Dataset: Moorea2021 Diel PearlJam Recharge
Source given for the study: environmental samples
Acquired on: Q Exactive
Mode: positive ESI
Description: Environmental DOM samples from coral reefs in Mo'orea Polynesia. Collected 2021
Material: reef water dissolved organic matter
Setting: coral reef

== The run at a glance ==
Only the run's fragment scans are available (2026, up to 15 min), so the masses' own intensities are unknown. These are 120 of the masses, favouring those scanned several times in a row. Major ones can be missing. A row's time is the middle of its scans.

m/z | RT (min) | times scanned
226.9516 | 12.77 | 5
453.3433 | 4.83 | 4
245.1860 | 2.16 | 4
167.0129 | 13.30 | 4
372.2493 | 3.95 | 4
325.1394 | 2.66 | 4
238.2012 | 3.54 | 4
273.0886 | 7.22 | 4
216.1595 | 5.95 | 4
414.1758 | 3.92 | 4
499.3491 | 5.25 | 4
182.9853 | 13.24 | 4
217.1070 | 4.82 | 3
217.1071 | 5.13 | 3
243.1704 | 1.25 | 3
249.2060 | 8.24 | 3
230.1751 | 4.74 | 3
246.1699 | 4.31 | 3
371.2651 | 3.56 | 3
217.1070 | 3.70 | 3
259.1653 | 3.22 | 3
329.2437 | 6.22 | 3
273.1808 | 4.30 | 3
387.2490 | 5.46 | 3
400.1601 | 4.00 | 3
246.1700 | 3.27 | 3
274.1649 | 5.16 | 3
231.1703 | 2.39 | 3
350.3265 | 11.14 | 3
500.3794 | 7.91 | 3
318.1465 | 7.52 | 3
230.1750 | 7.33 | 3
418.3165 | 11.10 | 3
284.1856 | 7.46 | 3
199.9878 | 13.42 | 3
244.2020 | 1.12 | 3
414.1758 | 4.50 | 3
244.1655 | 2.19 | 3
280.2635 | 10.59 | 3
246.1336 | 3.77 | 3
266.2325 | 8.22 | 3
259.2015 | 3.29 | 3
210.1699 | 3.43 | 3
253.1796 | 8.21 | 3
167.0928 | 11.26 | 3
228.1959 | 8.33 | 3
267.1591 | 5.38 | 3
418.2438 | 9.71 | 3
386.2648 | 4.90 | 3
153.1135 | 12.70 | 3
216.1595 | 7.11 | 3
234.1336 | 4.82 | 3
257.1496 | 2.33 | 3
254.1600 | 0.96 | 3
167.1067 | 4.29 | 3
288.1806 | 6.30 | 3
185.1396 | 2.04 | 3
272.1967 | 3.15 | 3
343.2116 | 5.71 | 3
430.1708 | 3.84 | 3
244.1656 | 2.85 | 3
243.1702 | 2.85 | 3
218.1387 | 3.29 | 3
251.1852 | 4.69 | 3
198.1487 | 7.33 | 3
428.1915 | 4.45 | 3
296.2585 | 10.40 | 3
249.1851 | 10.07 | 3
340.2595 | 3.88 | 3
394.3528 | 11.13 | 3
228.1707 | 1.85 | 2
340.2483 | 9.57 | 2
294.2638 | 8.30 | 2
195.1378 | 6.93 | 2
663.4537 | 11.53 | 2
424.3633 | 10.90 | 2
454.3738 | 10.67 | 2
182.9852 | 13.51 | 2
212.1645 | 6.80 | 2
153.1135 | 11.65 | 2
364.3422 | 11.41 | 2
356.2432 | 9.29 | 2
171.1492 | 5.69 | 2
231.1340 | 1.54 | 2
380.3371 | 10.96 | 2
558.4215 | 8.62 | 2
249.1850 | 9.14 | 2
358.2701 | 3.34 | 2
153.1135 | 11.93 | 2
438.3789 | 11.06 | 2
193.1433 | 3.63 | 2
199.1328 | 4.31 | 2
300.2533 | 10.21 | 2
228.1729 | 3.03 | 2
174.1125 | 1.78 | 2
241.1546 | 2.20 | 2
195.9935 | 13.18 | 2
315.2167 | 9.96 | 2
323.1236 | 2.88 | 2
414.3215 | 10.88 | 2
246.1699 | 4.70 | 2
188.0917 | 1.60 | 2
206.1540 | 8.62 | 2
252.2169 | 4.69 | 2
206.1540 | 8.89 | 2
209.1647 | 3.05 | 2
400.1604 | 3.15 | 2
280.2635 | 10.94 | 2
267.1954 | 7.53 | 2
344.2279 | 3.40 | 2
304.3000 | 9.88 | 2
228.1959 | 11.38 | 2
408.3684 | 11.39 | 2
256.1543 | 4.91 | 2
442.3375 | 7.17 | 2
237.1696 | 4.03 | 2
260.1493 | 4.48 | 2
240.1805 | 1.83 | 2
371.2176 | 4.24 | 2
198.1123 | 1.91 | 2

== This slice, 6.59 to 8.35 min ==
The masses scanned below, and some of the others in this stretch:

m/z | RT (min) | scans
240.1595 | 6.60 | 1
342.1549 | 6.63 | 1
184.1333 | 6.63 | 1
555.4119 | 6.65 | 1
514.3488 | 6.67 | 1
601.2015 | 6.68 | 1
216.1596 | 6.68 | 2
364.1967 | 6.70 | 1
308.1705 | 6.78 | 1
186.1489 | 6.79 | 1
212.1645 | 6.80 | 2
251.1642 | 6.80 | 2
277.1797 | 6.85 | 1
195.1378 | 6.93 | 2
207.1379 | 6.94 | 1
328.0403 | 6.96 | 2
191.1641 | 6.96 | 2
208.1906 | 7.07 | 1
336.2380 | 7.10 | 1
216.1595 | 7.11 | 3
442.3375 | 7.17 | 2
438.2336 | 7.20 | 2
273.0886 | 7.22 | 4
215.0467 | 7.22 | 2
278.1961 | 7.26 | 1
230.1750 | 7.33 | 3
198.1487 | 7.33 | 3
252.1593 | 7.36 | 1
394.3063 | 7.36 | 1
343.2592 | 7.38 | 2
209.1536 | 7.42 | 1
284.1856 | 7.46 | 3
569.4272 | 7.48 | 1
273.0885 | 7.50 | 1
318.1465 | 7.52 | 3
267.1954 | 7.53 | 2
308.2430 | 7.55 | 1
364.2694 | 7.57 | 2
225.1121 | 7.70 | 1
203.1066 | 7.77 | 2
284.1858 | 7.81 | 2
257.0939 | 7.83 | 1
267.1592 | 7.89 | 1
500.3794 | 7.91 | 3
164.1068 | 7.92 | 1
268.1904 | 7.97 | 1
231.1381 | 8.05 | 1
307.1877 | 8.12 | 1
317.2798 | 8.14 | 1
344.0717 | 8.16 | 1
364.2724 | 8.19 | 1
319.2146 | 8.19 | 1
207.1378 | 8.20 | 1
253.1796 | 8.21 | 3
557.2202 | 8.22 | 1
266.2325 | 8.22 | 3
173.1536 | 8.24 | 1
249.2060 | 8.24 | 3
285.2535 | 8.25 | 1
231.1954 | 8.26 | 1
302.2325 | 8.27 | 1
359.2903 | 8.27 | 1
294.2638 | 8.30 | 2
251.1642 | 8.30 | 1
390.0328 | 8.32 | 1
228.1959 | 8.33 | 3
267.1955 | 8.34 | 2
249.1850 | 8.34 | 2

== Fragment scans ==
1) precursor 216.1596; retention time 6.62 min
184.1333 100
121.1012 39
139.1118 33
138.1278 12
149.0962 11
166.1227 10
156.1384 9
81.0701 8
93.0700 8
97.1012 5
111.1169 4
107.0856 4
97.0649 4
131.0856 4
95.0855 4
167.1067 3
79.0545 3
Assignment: Ion C11H22NO3+, likely [M+H]+ of C11H21NO3; structure open. (p = 1.00) Likely class: Fatty Acyls.

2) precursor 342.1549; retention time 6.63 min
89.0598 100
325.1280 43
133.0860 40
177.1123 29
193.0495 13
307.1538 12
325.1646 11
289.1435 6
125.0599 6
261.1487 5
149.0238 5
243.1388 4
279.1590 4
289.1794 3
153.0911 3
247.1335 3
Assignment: Ion C16H24NO7+, likely [M+NH4]+ of C16H20O7; structure open. (p = 0.95).
Chance of each structure for C16H20O7 [M+NH4]+: O=C1OCCOCCOCCOCCOC(=O)c2cccc1c2: 0.25; O=C1OCCOCCOCCOCCOC(=O)c2ccccc21: 0.24; other: 0.51

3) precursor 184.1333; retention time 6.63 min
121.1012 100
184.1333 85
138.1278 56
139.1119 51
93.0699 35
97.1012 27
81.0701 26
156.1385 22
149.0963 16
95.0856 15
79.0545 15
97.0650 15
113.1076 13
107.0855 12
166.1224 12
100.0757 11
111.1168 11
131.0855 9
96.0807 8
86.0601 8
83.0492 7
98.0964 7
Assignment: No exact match. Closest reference: Sebacic acid, O=C(O)CCCCCCCCC(=O)O ([M+H-H2O]+ 185.1172), shifted by -0.9840 (+HN -O). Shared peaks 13, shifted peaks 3. That gives C10H18NO2+. The link is tentative.

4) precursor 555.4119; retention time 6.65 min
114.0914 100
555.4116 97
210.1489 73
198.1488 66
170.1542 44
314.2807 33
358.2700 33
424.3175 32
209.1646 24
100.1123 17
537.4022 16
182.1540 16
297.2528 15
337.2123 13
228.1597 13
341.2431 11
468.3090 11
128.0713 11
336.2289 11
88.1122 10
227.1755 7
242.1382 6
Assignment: Ion C29H55N4O6+, likely [M+H]+ of C29H54N4O6; structure open. (p = 0.99) Likely class: Fatty Acyls.

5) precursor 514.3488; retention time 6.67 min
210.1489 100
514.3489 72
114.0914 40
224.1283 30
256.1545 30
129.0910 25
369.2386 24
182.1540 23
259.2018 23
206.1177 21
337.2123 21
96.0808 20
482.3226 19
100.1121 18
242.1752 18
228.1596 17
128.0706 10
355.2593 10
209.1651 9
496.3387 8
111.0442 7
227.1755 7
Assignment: Ion C26H48N3O7+, likely [M+H]+ of C26H47N3O7; structure open. (p = 1.00). Likely class: Fatty Acyls.
Chance of each structure for C26H47N3O7 [M+H]+: COC(=O)CCCCCNC(=O)CCCCCNC(=O)CCCCCNC(=O)CCCCC(=O)OC: 0.46; other: 0.54

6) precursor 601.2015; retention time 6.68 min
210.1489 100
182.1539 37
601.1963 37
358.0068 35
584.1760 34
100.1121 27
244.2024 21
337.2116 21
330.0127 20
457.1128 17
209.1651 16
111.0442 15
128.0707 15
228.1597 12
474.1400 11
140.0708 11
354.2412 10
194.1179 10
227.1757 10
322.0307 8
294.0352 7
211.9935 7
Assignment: Precursor loses NH3 to 584.1760. Fragments with one fitting formula: 140.0708 C7H10NO2+, 128.0707 C6H10NO2+, 111.0442 C6H7O2+, 100.1121 C6H14N+. Tentative formulas, best first: C21H37N4O14S+ 0.20. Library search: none.

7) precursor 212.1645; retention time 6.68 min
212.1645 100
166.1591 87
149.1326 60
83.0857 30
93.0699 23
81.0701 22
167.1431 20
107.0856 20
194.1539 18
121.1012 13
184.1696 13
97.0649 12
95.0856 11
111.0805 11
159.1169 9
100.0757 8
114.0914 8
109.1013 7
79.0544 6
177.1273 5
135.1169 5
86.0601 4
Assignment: Composition C12H22NO2+; not identified further. (p = 1.00)

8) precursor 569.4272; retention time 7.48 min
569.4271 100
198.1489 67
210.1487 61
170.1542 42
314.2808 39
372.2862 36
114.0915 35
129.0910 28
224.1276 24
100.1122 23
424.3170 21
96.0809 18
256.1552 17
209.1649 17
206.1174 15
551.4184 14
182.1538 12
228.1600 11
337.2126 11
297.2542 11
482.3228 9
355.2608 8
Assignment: Ion C30H57N4O6+, likely [M+H]+ of C30H56N4O6; structure open. (p = 0.99) Likely class: Fatty Acyls.

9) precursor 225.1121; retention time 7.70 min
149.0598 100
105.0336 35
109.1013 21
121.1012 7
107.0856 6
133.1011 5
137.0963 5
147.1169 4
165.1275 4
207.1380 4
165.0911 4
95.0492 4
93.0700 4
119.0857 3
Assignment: Ion C12H17O4+, likely [M+H]+ of C12H16O4; structure open. (p = 0.96). Likely class: Benzene and substituted derivatives.
Chance of each structure for C12H16O4 [M+H]+: 2-(2-methoxyethoxy)ethyl benzoate, COCCOCCOC(=O)c1ccccc1: 0.48; other: 0.52

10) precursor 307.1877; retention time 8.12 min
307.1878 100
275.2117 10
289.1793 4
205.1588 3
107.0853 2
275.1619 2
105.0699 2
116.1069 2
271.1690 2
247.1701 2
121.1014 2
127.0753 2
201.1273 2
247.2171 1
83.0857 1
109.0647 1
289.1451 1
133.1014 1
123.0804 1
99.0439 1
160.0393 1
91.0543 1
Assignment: Precursor loses CH4O to 275.1619. Ion C16H28NaO4+, likely [M+Na]+ of C16H28O4; structure open. A better scan would help confirm this. (p = 0.82)

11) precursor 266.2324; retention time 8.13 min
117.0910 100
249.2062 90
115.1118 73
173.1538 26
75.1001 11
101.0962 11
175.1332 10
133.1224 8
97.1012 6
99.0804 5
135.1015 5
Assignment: Precursor loses NH3 to 249.2062. [M+NH4]+ of C13H28O4; best candidate, uncertain: Tri(propylene glycol) butyl ether, CCCCOCC(C)OCC(C)OCC(C)O. (p = 0.69). Likely class: Organooxygen compounds.
Chance of each structure for C13H28O4 [M+NH4]+: Tri(propylene glycol) butyl ether, CCCCOCC(C)OCC(C)OCC(C)O: 0.69; 3-[3-(3-butoxypropoxy)propoxy]propan-1-ol, CCCCOCCCOCCCOCCCO: 0.08; other: 0.23

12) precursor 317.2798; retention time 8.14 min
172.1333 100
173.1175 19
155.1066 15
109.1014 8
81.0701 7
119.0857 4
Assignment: Ion formula probably C17H37N2O3+. This ion alone may not settle the call. (p = 0.83)

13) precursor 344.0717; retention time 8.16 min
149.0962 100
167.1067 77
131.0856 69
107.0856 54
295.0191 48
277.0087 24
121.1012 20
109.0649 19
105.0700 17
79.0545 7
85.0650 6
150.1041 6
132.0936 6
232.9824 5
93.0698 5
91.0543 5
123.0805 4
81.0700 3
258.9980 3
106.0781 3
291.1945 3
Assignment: Fragments with one fitting formula: 131.0856 C10H11+, 121.1012 C9H13+, 109.0649 C7H9O+, 107.0856 C8H11+, 105.0700 C8H9+. Tentative formulas, best first: C15H19ClNO4S+ 0.15. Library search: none.

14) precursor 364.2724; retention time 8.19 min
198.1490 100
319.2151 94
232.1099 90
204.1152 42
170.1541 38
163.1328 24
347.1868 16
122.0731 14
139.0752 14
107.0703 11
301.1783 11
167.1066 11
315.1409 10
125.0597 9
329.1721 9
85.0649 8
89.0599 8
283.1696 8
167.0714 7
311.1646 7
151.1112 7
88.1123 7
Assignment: Precursor loses C2H7N to 319.2151. Fragments with one fitting formula: 170.1541 C10H20NO+, 163.1328 C8H19O3+, 125.0597 C7H9O2+, 107.0703 C4H11O3+, 85.0649 C5H9O+. No confident formula. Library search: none.

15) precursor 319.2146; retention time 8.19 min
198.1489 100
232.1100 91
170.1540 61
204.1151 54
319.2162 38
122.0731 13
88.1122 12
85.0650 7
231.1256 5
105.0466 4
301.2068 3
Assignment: Fragments with one fitting formula: 170.1540 C10H20NO+, 88.1122 C5H14N+, 85.0650 C5H9O+. Tentative formulas, best first: C16H32ClN2O2+ 0.11. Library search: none.

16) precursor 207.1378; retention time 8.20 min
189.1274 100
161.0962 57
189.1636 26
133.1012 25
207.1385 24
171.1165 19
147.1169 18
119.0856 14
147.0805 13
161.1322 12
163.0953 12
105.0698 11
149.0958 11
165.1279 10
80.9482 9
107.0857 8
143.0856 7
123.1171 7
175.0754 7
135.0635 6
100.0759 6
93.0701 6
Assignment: Precursor loses H2O to 189.1274, 2 H2O to 171.1165, C2H6O to 161.0962, C2H4O2 to 147.1169. Ion C13H19O2+, likely [M+H]+ of C13H18O2; structure open. (p = 0.86)

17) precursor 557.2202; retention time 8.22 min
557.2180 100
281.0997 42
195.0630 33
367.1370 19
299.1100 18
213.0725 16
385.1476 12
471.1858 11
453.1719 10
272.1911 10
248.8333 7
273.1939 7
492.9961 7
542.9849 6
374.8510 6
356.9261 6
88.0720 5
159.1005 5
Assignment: Likely CC(O)CC(=O)OC(C)CC(=O)OC(C)CC(=O)OC(C)CC(=O)OC(C)CC(=O)OC(C)CC(=O)O (C24H38O13, [M+Na]+). (p = 0.77). Likely class: Carboxylic acids and derivatives.
Chance of each structure for C24H38O13 [M+Na]+: CC(O)CC(=O)OC(C)CC(=O)OC(C)CC(=O)OC(C)CC(=O)OC(C)CC(=O)OC(C)CC(=O)O: 0.77; other: 0.23

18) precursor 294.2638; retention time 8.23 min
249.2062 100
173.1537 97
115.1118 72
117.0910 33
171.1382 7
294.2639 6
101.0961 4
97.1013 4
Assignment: Precursor loses C2H7N to 249.2062. Ion C15H36NO4+, likely [M+NH4]+ of C15H32O4; structure open. (p = 0.89).
Chance of each structure for C15H32O4 [M+NH4]+: 1-[2-[2-(2-ethoxypropoxy)propoxy]propoxy]butane, CCCCOCC(C)OCC(C)OCC(C)OCC: 0.11; other: 0.89

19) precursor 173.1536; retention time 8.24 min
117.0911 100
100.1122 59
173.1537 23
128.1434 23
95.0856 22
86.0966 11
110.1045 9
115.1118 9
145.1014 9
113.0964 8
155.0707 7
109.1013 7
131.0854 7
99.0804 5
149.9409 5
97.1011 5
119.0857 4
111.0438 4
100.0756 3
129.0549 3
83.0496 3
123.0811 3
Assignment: Precursor loses C4H8 to 117.0911. Fragments with one fitting formula: 128.1434 C8H18N+, 117.0911 C6H13O2+, 115.1118 C7H15O+, 113.0964 C7H13O+, 100.1122 C6H14N+. No confident formula. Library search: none.

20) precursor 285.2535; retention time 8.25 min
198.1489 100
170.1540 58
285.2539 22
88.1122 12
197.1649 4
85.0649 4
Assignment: [M+H]+ of C16H32N2O2; best candidate, uncertain: N,N'-dipentylhexanediamide, CCCCCNC(=O)CCCCC(=O)NCCCCC. (p = 0.59). Likely class: Fatty Acyls.
Chance of each structure for C16H32N2O2 [M+H]+: N,N'-dipentylhexanediamide, CCCCCNC(=O)CCCCC(=O)NCCCCC: 0.59; N,N'-bis(3-methylbutyl)hexanediamide, CC(C)CCNC(=O)CCCCC(=O)NCCC(C)C: 0.06; other: 0.35

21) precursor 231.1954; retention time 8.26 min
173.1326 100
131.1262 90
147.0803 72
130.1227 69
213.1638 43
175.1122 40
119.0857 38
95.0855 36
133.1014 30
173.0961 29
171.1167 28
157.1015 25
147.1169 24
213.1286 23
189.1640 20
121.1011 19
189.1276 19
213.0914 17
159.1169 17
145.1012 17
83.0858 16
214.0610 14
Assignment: Ion formula probably C13H27O3+. This ion alone may not settle the call. Much of the strong signal is not assigned to this ion.

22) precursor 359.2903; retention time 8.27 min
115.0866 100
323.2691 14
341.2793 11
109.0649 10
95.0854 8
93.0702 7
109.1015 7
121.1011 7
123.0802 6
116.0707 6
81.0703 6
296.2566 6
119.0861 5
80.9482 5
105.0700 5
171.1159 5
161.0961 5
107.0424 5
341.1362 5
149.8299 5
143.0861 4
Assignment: Precursor loses H2O to 341.2793, 2 H2O to 323.2691. Tentatively 3-hydroxytetradecanoyl ornithine, CCCCCCCCCCCC(O)CC(=O)NC(CCCN)C(=O)O or a related isomer (C19H38N2O4, [M+H]+). (p = 0.66) Likely class: Carboxylic acids and derivatives.

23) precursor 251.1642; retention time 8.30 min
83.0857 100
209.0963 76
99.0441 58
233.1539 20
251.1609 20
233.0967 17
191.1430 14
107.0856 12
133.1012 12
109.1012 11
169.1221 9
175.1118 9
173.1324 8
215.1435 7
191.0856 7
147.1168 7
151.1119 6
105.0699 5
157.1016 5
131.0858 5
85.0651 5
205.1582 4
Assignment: Precursor loses H2O to 233.1539, C2H4O2 to 191.1430. Ion C15H23O3+, likely [M+H]+ of C15H22O3; structure open. (p = 0.84)

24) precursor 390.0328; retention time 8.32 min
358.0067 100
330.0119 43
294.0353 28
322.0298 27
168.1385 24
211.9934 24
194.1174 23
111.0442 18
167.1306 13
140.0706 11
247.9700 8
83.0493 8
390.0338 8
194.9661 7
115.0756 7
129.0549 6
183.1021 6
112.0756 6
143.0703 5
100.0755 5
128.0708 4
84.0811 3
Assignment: Precursor loses CH4O to 358.0067, C2H4O2 to 330.0119. Fragments with one fitting formula: 168.1385 C10H18NO+, 140.0706 C7H10NO2+, 115.0756 C6H11O2+, 111.0442 C6H7O2+, 83.0493 C5H7O+. Tentative formulas, best first: C16H18Cl2NO4S+ 0.15. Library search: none.

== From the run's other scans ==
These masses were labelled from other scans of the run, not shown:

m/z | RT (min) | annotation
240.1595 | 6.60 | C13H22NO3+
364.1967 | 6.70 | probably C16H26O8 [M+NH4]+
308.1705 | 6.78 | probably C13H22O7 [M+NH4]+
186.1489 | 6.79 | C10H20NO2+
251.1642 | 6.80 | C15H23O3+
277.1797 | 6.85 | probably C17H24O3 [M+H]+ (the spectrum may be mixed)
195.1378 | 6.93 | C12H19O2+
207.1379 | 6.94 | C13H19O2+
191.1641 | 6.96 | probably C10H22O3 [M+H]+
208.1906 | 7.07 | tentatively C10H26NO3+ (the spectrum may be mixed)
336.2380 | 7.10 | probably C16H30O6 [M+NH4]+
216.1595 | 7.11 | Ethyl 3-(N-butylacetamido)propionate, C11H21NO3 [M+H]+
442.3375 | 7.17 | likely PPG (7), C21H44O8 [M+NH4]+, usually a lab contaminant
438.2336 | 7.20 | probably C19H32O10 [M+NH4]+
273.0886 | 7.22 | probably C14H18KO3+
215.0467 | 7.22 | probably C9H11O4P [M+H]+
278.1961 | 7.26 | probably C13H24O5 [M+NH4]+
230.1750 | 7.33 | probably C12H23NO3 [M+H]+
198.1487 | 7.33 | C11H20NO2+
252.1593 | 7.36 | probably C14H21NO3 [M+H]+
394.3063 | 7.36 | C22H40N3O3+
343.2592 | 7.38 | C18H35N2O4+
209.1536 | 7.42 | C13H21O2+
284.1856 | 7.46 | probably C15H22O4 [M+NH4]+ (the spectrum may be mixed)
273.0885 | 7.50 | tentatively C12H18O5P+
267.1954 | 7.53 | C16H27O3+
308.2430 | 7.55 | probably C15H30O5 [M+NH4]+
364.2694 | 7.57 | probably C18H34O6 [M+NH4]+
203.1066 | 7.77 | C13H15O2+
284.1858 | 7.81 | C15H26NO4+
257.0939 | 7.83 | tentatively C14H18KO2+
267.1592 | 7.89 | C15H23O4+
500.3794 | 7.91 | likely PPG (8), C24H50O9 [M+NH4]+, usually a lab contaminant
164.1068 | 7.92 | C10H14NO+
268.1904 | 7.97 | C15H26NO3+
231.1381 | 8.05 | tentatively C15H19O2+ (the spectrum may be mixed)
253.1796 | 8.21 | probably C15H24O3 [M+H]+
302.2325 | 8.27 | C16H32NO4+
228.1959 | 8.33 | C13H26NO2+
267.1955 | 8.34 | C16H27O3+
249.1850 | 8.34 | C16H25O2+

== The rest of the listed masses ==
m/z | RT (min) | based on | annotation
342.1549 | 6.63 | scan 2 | probably C16H20O7 [M+NH4]+
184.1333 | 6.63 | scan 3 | C10H18NO2+
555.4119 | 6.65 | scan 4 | probably C29H54N4O6 [M+H]+
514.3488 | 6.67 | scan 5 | probably C26H47N3O7 [M+H]+
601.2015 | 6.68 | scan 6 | unassigned
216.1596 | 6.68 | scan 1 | probably C11H21NO3 [M+H]+
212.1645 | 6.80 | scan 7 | C12H22NO2+
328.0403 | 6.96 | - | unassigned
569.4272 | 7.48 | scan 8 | probably C30H56N4O6 [M+H]+
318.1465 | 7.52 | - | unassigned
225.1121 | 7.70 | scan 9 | probably C12H16O4 [M+H]+
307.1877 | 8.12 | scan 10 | probably C16H28O4 [M+Na]+
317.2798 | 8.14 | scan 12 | tentatively C17H37N2O3+
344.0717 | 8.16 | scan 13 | unassigned
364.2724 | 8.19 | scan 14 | unassigned
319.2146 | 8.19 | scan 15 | unassigned
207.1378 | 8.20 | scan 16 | probably C13H18O2 [M+H]+
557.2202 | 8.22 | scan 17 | likely CC(O)CC(=O)OC(C)CC(=O)OC(C)CC(=O)OC(C)CC(=O)OC(C)CC(=O)OC(C)CC(=O)O, C24H38O13 [M+Na]+, usually a lab contaminant
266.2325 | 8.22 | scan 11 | tentatively Tri(propylene glycol) butyl ether, C13H28O4 [M+NH4]+, usually a lab contaminant
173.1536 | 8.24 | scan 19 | unassigned
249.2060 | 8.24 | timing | probably [M+H]+ of the molecule that gives 266.2325 (tentatively Tri(propylene glycol) butyl ether), usually a lab contaminant
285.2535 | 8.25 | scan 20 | tentatively N,N'-dipentylhexanediamide, C16H32N2O2 [M+H]+, usually a lab contaminant
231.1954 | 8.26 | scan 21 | tentatively C13H27O3+ (the spectrum may be mixed)
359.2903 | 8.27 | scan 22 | tentatively 3-hydroxytetradecanoyl ornithine or an isomer, C19H38N2O4 [M+H]+
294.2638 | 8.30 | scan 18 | probably C15H32O4 [M+NH4]+
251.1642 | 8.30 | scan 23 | probably C15H22O3 [M+H]+
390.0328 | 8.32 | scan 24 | unassigned

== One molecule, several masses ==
- At 8.22 min, 2 masses probably come from one molecule, tentatively Tri(propylene glycol) butyl ether (C13H28O4), usually a lab contaminant: 266.2325 [M+NH4]+ and 249.2060 [M+H]+.